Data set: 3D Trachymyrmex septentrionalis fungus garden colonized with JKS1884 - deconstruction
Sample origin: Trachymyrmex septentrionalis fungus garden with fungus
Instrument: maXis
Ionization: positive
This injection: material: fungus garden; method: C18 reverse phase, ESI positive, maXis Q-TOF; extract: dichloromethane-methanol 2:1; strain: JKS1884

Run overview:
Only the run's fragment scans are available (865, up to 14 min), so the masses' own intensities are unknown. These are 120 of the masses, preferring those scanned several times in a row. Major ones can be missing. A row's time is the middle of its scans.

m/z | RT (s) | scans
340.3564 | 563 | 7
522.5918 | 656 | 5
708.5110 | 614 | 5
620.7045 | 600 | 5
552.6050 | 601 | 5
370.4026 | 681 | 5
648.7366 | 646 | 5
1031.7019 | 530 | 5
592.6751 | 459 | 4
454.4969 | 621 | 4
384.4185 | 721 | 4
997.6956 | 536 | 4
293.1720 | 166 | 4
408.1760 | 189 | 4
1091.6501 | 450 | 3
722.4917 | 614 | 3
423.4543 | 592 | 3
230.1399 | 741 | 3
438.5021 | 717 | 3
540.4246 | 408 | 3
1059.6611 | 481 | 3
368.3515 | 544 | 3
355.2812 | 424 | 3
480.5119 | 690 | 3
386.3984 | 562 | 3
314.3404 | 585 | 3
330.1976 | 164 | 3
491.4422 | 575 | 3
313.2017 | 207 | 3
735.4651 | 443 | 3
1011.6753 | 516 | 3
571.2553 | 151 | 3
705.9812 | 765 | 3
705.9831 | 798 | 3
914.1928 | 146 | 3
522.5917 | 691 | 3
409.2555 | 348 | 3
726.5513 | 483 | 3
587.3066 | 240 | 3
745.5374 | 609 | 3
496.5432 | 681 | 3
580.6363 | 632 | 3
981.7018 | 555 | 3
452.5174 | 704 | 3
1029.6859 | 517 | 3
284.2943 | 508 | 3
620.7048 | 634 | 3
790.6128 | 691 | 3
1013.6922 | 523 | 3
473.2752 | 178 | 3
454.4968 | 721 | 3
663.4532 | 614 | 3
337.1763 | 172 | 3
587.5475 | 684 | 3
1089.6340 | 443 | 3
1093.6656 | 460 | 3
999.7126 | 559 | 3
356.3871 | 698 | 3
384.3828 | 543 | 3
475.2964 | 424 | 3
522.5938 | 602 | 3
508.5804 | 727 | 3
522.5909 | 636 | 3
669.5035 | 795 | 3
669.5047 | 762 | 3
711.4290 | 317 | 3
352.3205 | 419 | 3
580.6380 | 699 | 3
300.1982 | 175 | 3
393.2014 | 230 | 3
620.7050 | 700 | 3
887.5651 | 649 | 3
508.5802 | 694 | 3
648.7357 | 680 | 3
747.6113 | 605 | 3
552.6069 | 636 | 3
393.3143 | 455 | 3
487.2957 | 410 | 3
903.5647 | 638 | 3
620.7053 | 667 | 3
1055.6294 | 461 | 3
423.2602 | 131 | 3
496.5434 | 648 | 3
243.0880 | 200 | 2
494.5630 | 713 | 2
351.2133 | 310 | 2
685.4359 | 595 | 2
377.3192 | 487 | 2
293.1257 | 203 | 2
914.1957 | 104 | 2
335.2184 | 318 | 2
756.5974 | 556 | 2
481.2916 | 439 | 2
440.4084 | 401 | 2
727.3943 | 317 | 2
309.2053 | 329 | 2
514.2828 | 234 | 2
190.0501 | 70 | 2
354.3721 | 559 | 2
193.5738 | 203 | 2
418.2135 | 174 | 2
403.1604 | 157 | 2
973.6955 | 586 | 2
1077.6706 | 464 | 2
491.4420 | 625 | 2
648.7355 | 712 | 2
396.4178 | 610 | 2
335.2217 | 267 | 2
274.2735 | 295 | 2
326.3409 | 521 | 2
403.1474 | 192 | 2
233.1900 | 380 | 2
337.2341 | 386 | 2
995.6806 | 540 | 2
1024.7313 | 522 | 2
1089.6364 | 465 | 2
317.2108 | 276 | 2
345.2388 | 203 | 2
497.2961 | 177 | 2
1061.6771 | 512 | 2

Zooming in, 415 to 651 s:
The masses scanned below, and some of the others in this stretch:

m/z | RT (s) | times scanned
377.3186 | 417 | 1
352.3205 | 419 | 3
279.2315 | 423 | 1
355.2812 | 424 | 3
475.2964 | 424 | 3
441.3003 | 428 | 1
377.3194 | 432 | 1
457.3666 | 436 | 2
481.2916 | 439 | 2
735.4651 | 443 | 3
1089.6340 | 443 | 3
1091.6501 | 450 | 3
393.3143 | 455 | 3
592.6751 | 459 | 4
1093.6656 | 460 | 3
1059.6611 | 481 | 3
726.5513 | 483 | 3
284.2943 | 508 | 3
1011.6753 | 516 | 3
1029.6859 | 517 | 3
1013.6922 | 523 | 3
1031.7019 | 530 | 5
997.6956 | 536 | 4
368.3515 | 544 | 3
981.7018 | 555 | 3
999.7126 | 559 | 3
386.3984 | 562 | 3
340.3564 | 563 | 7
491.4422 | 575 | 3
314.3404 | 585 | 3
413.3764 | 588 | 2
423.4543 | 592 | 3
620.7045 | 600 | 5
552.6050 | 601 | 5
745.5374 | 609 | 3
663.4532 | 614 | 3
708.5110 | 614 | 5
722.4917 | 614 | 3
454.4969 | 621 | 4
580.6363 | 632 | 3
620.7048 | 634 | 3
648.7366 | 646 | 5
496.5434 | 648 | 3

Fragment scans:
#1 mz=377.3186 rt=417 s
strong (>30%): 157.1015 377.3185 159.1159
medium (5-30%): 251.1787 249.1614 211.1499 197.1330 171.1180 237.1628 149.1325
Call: Best ion formula, uncertain: C28H41+. A better scan would help confirm this.

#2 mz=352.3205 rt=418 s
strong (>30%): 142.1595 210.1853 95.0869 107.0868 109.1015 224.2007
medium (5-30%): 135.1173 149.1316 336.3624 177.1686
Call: Best ion formula, uncertain: C22H42NO2+. A better scan would help confirm this.

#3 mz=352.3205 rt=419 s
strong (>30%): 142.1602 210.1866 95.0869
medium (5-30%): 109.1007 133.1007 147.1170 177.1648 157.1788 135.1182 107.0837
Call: Best ion formula, uncertain: C22H42NO2+. A better scan would help confirm this.

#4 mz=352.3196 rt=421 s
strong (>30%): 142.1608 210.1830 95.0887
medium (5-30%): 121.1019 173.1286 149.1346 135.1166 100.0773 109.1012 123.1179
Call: Best ion formula, uncertain: C22H42NO2+. A better scan would help confirm this. Some main peaks are unassigned, so the spectrum may be mixed.

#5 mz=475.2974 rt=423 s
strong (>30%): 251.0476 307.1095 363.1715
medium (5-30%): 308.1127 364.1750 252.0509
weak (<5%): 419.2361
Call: Assigned ions: 307.1095 C16H20O4P+, 251.0476 C12H12O4P+. Likely formula C28H43O4P ([M+H]+, ion C28H44O4P+). Class: Organic phosphoric acids and derivatives.

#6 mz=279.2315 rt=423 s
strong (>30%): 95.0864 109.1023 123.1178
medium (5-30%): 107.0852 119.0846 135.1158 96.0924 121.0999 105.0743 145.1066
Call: The ion is C18H31O2+. A better scan would help confirm this.

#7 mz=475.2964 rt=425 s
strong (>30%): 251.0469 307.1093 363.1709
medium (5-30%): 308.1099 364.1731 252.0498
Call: Likely formula C28H43O4P ([M+H]+, ion C28H44O4P+). Class: Organic phosphoric acids and derivatives.

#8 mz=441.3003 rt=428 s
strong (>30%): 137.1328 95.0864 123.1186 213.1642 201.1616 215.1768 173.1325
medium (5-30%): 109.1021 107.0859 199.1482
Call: Fragment formulas: 213.1642 C16H21+, 173.1325 C13H17+, 137.1328 C10H17+, 109.1021 C8H13+, 107.0859 C8H11+, 95.0864 C7H11+. Best ion formula, uncertain: C28H41O4+.

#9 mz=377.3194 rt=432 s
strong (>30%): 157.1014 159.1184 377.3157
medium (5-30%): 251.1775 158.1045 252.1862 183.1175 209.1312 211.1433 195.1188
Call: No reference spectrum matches. No confident formula. Low-mass fragments fit 157.1014 C12H13+.

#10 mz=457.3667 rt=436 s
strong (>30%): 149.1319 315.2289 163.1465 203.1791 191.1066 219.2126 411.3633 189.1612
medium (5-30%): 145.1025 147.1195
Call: The ion is C30H49O3+. A better scan would help confirm this.

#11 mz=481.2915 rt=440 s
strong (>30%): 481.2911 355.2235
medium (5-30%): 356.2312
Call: Likely formula C28H42O5 ([M+Na]+, ion C28H42NaO5+).

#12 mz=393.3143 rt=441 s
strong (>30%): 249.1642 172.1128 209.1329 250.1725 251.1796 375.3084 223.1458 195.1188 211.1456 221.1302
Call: Best ion formula, uncertain: C28H41O+. Another ion of the same compound would help confirm this.

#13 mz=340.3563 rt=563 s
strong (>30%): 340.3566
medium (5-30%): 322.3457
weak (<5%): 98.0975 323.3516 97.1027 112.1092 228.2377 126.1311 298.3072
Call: Likely formula C22H45NO ([M+H]+, ion C22H46NO+).
Chance of each structure for C22H45NO [M+H]+:
- 2-[[(Z)-icos-11-enyl]amino]ethanol, CCCCCCCCC=CCCCCCCCCCCNCCO (28%)
- 3-(nonadec-1-enylamino)propan-1-ol, CCCCCCCCCCCCCCCCCC=CNCCCO (6%)
- CCCCCCCCCCCCCCCCC1CCC(O)C(C)N1 (in silico) (3%)
- none of these (63%)

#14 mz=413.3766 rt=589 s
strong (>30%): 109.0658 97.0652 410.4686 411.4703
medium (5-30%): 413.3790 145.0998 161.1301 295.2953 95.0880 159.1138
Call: The ion is C29H49O+.

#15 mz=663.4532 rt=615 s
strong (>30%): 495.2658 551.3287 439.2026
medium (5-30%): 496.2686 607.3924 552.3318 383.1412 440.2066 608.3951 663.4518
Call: Fragment formulas: 607.3924 C38H56O4P+, 551.3287 C34H48O4P+, 495.2658 C30H40O4P+, 439.2026 C26H32O4P+. C42H63O4P, seen as [M+H]+. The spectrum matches Tris(2,4-di-tert-butylphenyl)phosphate, CC(C)(C)c1ccc(OP(=O)(Oc2ccc(C(C)(C)C)cc2C(C)(C)C)Oc2ccc(C(C)(C)C)cc2C(C)(C)C)c(C(C)(C)C)c1 (MSI level 2).

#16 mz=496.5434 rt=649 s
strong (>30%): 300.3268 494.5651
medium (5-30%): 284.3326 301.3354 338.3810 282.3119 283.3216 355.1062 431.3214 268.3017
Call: Peaks explained: 300.3268 C19H42NO+, 284.3326 C19H42N+. The ion is C33H70NO+.

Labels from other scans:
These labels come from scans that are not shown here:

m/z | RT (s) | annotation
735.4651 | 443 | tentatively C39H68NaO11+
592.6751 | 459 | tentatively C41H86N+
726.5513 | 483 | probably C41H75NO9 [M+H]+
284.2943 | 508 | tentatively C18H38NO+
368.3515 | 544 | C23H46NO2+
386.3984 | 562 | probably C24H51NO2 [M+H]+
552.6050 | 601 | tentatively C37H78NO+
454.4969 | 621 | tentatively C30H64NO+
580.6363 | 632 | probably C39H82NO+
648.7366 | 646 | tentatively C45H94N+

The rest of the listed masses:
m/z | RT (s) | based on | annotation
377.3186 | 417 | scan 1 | tentatively C28H41+
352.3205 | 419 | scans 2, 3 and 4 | tentatively C22H42NO2+
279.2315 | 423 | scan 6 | probably C18H31O2+
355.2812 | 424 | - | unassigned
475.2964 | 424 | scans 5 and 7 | probably C28H43O4P [M+H]+
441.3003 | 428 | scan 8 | tentatively C28H41O4+
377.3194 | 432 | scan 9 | unassigned
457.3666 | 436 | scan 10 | probably C30H49O3+
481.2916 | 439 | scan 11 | probably C28H42O5 [M+Na]+
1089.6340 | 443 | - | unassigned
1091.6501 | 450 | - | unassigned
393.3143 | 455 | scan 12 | tentatively C28H41O+
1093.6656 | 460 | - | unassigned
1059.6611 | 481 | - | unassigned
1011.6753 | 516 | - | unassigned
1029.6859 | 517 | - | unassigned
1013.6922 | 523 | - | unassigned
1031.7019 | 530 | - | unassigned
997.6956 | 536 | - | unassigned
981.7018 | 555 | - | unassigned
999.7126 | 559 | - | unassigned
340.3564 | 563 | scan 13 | probably C22H45NO [M+H]+
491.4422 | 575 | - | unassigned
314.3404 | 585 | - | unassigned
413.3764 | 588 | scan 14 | probably C29H49O+
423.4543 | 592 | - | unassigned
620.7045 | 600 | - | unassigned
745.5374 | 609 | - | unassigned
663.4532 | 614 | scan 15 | putatively Tris(2,4-di-tert-butylphenyl)phosphate, C42H63O4P [M+H]+, usually a lab contaminant
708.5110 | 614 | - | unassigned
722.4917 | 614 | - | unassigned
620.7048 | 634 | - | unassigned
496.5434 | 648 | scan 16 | C33H70NO+